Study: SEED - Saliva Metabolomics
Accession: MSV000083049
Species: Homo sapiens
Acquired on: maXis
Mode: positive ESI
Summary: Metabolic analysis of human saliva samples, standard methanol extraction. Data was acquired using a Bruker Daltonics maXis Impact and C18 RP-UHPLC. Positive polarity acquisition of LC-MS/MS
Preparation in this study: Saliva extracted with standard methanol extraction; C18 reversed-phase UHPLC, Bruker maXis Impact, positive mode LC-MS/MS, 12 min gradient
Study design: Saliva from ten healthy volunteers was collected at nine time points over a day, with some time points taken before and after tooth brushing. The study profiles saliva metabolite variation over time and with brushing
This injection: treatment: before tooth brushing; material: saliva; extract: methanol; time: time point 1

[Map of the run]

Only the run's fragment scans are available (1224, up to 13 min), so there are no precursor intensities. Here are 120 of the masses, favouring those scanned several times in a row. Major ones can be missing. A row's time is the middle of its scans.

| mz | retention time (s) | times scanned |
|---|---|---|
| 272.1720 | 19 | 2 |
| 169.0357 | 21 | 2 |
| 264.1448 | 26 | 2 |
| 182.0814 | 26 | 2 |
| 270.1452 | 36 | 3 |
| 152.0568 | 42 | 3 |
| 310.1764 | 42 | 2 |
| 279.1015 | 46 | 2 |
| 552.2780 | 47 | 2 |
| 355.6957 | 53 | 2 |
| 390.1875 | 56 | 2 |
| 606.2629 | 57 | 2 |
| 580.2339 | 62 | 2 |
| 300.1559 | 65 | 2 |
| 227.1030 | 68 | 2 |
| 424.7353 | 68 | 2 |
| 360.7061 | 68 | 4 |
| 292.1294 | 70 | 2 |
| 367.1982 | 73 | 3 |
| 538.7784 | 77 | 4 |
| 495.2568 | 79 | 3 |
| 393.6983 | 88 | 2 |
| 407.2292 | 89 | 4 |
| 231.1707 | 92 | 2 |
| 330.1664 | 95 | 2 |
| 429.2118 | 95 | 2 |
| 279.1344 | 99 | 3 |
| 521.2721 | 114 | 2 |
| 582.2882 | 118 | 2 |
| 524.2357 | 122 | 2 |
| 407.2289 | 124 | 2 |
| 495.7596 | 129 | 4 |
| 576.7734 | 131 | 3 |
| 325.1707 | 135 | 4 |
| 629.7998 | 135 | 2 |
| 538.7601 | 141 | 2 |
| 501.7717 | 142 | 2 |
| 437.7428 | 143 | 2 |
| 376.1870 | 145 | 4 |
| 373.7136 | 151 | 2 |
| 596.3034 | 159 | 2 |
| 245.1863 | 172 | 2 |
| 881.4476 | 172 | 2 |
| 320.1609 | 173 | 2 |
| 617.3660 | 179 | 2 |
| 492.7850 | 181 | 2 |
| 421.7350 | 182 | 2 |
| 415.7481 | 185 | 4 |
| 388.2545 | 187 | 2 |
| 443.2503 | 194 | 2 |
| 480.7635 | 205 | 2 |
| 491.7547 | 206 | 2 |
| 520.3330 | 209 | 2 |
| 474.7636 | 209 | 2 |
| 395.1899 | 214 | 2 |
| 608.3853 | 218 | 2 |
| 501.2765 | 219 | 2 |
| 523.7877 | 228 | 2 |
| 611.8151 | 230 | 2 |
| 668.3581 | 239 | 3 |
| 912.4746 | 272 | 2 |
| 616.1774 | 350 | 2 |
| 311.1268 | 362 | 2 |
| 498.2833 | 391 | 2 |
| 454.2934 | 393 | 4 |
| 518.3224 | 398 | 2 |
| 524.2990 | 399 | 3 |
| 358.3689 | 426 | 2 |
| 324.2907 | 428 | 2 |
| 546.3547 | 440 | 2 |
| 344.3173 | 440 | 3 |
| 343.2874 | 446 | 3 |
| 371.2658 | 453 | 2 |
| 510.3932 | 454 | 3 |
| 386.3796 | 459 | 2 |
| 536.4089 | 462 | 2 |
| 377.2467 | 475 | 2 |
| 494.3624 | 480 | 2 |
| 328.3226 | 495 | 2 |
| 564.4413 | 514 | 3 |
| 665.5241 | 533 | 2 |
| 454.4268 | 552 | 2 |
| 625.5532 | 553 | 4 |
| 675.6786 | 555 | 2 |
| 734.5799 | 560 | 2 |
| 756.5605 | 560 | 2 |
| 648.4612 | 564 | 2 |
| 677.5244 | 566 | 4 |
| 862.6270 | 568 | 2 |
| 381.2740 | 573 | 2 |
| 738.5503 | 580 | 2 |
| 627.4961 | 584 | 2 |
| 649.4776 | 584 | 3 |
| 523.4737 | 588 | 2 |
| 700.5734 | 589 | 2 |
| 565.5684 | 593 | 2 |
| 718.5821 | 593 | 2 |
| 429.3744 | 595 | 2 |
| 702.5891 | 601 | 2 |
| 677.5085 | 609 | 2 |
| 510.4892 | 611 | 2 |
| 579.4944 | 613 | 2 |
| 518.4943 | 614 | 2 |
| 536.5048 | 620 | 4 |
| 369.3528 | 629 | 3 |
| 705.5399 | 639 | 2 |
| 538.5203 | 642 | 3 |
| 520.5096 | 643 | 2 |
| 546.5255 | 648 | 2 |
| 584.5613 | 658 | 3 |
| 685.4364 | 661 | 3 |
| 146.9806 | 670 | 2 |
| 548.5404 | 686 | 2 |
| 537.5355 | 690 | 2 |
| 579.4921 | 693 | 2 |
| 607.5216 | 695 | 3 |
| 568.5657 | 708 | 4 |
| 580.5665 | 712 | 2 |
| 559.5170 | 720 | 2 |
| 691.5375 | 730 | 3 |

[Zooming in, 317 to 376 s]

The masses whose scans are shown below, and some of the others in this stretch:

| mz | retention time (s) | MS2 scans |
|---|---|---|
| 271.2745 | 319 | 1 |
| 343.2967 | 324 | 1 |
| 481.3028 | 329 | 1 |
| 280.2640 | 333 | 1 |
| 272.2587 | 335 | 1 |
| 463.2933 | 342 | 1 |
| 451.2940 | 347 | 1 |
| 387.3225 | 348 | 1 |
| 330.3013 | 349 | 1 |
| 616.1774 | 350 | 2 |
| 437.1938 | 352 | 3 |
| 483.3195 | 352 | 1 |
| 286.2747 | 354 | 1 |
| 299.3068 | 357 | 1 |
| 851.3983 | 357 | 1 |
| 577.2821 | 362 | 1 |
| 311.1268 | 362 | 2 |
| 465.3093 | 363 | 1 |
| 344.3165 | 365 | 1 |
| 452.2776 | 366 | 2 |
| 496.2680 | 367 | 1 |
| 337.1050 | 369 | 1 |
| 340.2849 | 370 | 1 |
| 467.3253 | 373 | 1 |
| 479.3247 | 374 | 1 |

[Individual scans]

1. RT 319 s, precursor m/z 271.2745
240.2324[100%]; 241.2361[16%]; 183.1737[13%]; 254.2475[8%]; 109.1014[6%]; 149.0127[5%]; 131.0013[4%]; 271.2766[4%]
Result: [M+H]+ of C16H34N2O; a weak lead is N-[3-(methylamino)propyl]dodecanamide, CCCCCCCCCCCC(=O)NCCCNC or something close to it.
Assigned peaks: 109.1014 = C8H13+; 240.2324 = C15H30NO+ loss of CH5N; 271.2766 = C16H35N2O+ precursor

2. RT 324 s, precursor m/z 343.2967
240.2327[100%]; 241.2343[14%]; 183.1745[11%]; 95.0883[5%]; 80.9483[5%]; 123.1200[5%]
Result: The ion is C19H39N2O3+. Class: Carboxylic acids and derivatives.
Assigned peaks: 183.1745 = C12H23O+; 240.2327 = C15H30NO+

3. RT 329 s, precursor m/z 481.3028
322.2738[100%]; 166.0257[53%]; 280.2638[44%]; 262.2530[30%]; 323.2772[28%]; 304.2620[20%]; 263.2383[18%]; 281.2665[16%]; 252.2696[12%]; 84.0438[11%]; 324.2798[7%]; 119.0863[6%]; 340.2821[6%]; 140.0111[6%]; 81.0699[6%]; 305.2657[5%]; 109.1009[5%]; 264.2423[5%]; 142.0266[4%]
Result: Fragments with one fitting formula: 119.0863 C9H11+, 81.0699 C6H9+.

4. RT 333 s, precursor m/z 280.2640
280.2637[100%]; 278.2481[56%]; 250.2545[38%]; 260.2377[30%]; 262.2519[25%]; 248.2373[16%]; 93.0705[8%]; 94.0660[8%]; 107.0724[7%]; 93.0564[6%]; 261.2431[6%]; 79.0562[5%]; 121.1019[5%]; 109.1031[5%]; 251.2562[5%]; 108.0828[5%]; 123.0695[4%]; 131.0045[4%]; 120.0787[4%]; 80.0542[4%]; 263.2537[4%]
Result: Best ion formula, uncertain: C18H34NO+. This ion alone may not settle the call.

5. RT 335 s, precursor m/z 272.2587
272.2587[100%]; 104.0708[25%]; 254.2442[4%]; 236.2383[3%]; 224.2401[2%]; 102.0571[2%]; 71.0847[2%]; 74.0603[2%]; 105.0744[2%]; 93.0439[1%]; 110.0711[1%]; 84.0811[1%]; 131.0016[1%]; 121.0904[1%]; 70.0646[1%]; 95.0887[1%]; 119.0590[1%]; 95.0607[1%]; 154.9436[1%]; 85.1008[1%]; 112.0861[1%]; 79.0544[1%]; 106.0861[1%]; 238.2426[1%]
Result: The ion is C16H34NO2+. This scan alone may not settle the call.
Assigned peaks: 70.0646 = C4H8N+; 74.0603 = C3H8NO+; 79.0544 = C6H7+; 84.0811 = C5H10N+; 85.1008 = C6H13+; 104.0708 = C4H10NO2+; 106.0861 = C4H12NO2+; 236.2383 = C16H30N+ loss of 2 H2O; 272.2587 = C16H34NO2+ precursor
Structure candidates for C16H33NO2 [M+H]+, most likely first: 2-(Dodecyldimethylammonio)acetate, CCCCCCCCCCCC[N+](C)(C)CC(=O)[O-], p=16%; none of these, p=84%

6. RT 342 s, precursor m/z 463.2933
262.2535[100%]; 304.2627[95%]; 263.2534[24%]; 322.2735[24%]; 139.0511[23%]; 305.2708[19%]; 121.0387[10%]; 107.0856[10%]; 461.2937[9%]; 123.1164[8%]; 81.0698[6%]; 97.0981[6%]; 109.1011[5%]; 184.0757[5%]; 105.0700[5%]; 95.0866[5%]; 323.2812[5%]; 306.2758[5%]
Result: Mass differences fit C2H8NO4P to 322.2735. Fragments with one fitting formula: 139.0511 C6H7N2O2+, 109.1011 C8H13+, 107.0856 C8H11+, 105.0700 C8H9+, 81.0698 C6H9+.

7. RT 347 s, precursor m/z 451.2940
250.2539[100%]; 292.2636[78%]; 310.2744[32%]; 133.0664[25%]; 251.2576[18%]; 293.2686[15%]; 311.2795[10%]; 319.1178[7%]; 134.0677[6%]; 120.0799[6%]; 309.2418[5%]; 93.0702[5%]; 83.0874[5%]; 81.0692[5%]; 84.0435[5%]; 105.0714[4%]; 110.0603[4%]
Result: Mass differences fit C2H8NO4P to 310.2744. Fragments with one fitting formula: 93.0702 C7H9+.

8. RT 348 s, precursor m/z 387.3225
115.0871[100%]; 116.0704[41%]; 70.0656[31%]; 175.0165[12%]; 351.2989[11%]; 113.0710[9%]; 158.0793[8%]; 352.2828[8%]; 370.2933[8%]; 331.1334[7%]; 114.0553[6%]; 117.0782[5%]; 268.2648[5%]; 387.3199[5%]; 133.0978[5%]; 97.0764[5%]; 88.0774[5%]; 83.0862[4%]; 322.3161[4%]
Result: [M+H]+ of C21H42N2O4; a weak lead is 3-hydroxyhexadecanoyl ornithine, CCCCCCCCCCCCCC(O)CC(=O)NC(CCCN)C(=O)O or something close to it. Class: Carboxylic acids and derivatives.
Assigned peaks: 70.0656 = C4H8N+; 83.0862 = C6H11+; 97.0764 = C5H9N2+; 113.0710 = C5H9N2O+; 114.0553 = C5H8NO2+; 115.0871 = C5H11N2O+; 116.0704 = C5H10NO2+; 133.0978 = C5H13N2O2+; 268.2648 = C17H34NO+; 387.3199 = C21H43N2O4+ precursor

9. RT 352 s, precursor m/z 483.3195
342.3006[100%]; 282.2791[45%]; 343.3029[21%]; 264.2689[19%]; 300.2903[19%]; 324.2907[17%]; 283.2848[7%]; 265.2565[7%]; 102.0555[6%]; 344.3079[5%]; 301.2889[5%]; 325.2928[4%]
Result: Probably PE-Cer 20:0;O3, C22H47N2O7P, as [M+H]+.
Assigned peaks: 102.0555 = C4H8NO2+; 264.2689 = C18H34N+; 282.2791 = C18H36NO+; 300.2903 = C18H38NO2+; 324.2907 = C20H38NO2+; 342.3006 = C20H40NO3+

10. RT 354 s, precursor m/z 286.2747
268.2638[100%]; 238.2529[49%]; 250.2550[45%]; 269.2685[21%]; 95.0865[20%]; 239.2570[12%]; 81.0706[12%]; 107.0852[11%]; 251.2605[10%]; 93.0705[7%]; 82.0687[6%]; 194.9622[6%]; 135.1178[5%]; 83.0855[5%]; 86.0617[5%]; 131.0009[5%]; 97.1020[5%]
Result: Likely formula C17H35NO2 ([M+H]+, ion C17H36NO2+). Class: Organooxygen compounds.
Assigned peaks: 81.0706 = C6H9+; 83.0855 = C6H11+; 93.0705 = C7H9+; 95.0865 = C7H11+; 97.1020 = C7H13+; 107.0852 = C8H11+; 135.1178 = C10H15+; 238.2529 = C16H32N+ loss of CH4O2; 268.2638 = C17H34NO+ loss of H2O

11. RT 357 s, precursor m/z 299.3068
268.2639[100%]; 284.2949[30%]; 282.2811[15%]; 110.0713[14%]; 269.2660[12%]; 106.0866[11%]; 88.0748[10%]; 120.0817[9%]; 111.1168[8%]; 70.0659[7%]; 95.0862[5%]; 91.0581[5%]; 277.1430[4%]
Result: Formula C18H38N2O ([M+H]+), rings plus double bonds: 1. No structure assigned.
Assigned peaks: 70.0659 = C4H8N+; 95.0862 = C7H11+; 111.1168 = C8H15+; 268.2639 = C17H34NO+ loss of CH5N; 282.2811 = C18H36NO+ loss of NH3

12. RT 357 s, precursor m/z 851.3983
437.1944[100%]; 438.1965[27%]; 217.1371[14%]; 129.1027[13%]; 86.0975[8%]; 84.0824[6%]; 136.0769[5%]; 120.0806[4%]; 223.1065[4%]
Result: Fragments with one fitting formula: 129.1027 C6H13N2O+, 86.0975 C5H12N+.

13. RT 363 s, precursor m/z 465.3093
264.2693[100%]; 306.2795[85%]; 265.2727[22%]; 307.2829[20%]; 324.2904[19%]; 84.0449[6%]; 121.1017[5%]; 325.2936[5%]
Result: Probably PE-Cer 20:1;O2, C22H45N2O6P, as [M+H]+.
Assigned peaks: 84.0449 = C4H6NO+; 121.1017 = C9H13+; 264.2693 = C18H34N+; 306.2795 = C20H36NO+; 324.2904 = C20H38NO2+

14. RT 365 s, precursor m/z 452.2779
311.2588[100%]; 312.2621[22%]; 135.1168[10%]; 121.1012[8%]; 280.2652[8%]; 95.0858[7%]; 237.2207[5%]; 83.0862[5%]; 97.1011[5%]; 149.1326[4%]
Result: Fragments are those of a lysophosphatidylethanolamine. Mass fits LPE 16:1, C21H42NO7P, as [M+H]+.
Assigned peaks: 83.0862 = C6H11+; 95.0858 = C7H11+; 97.1011 = C7H13+; 121.1012 = C9H13+; 135.1168 = C10H15+; 149.1326 = C11H17+; 280.2652 = C18H34NO+; 311.2588 = C19H35O3+

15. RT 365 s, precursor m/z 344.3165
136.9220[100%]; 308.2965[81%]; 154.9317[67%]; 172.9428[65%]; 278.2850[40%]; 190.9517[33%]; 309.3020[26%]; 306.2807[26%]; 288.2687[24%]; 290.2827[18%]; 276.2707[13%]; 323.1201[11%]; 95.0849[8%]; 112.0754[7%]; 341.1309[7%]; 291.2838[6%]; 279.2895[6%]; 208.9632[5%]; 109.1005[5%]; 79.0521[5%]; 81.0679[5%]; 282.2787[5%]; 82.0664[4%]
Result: Best ion formula, uncertain: C20H42NO3+. This scan alone may not settle the call. Much of the strong signal is not assigned to this ion.

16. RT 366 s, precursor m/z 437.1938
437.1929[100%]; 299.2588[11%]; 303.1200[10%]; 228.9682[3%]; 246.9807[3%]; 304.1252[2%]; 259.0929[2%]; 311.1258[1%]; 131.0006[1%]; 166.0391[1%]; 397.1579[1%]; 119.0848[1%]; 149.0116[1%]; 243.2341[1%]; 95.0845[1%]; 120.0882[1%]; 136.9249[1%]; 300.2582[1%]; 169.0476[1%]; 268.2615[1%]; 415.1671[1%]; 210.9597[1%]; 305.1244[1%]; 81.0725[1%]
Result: Best ion formula, uncertain: C24H30NaO6+. May be an in-source fragment.

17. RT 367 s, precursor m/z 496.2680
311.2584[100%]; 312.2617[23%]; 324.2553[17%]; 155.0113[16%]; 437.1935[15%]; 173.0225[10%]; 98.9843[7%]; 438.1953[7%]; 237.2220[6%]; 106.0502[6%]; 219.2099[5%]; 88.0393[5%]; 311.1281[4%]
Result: A weak lead: LPS 16:1, C22H42NO9P, [M+H]+.
Assigned peaks: 88.0393 = C3H6NO2+; 98.9843 = H4O4P+; 106.0502 = C3H8NO3+; 155.0113 = C3H8O5P+; 173.0225 = C3H10O6P+; 237.2220 = C16H29O+; 311.2584 = C19H35O3+; 324.2553 = C19H34NO3+; 437.1935 = C19H34O9P+ loss of C3H9N

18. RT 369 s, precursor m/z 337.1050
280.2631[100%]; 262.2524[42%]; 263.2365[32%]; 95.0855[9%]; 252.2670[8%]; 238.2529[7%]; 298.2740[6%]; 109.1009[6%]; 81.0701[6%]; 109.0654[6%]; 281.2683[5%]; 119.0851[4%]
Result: Best ion formula, uncertain: C18H18NaO5+. Much of the strong signal is not assigned to this ion.

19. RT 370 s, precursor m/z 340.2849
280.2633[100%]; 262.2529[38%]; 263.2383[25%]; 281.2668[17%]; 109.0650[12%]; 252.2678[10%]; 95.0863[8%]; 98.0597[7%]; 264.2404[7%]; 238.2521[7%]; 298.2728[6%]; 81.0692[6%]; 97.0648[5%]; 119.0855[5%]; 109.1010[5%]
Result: The ion is C20H38NO3+.
Assigned peaks: 81.0692 = C6H9+; 95.0863 = C7H11+; 97.0648 = C6H9O+; 98.0597 = C5H8NO+; 109.0650 = C7H9O+; 109.1010 = C8H13+; 119.0855 = C9H11+; 262.2529 = C18H32N+ loss of C2H6O3; 263.2383 = C18H31O+ loss of C2H7NO2; 280.2633 = C18H34NO+ loss of C2H4O2
Structure candidates for C20H37NO3 [M+H]+, most likely first: N-[(E,2S)-1-hydroxy-3-oxooctadec-4-en-2-yl]acetamide, CCCCCCCCCCCCCC=CC(=O)C(CO)NC(C)=O, p=39%; N-(4-oxo-6-tridecyloxan-3-yl)acetamide, CCCCCCCCCCCCCC1CC(=O)C(NC(C)=O)CO1, p=5%; CCCCCCCCCCCCCC=CC(=O)C(N)COC(C)=O (in silico), p=3%; none of these, p=53%

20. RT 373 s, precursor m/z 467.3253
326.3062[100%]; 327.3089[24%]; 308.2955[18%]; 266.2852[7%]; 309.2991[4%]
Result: Probably PE-Cer 20:0;O2, C22H47N2O6P, as [M+H]+.
Assigned peaks: 266.2852 = C18H36N+; 308.2955 = C20H38NO+; 326.3062 = C20H40NO2+

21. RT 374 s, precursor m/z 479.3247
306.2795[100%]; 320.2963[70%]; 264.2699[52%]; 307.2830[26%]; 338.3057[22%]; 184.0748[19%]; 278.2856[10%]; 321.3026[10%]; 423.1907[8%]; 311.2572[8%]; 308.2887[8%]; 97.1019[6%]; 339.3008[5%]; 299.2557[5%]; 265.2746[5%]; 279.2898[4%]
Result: Best ion formula, uncertain: C23H48N2O6P+.
Assigned peaks: 97.1019 = C7H13+; 184.0748 = C5H15NO4P+; 264.2699 = C18H34N+; 278.2856 = C19H36N+; 306.2795 = C20H36NO+; 320.2963 = C21H38NO+; 338.3057 = C21H40NO2+; 339.3008 = C20H39N2O2+

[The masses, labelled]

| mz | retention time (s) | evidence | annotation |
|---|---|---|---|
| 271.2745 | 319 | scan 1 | tentatively N-[3-(methylamino)propyl]dodecanamide or an isomer, C16H34N2O [M+H]+, usually a lab contaminant |
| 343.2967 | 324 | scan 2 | C19H39N2O3+ |
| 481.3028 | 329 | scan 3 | unlabelled |
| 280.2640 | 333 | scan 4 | tentatively C18H34NO+ |
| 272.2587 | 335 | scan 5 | probably C16H34NO2+ |
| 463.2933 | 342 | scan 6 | unlabelled |
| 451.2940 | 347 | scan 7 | unlabelled |
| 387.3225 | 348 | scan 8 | tentatively 3-hydroxyhexadecanoyl ornithine or an isomer, C21H42N2O4 [M+H]+ |
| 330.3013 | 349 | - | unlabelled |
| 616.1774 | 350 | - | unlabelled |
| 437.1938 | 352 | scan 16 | tentatively C24H30NaO6+ |
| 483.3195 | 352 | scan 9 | likely PE-Cer 20:0;O3, C22H47N2O7P [M+H]+ |
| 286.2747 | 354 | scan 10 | probably C17H35NO2 [M+H]+ |
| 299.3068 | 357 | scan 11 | probably C18H38N2O [M+H]+ |
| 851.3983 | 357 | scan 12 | unlabelled |
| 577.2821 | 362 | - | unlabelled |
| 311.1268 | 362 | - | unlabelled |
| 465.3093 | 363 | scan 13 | likely PE-Cer 20:1;O2, C22H45N2O6P [M+H]+ |
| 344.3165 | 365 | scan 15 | tentatively C20H42NO3+ (the spectrum may be mixed) |
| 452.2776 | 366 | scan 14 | LPE 16:1, C21H42NO7P [M+H]+ |
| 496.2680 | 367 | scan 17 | tentatively LPS 16:1, C22H42NO9P [M+H]+ |
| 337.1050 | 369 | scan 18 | tentatively C18H18NaO5+ (the spectrum may be mixed) |
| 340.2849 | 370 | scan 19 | C20H38NO3+ |
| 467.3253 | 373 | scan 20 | likely PE-Cer 20:0;O2, C22H47N2O6P [M+H]+ |
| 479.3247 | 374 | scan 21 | tentatively C23H48N2O6P+ |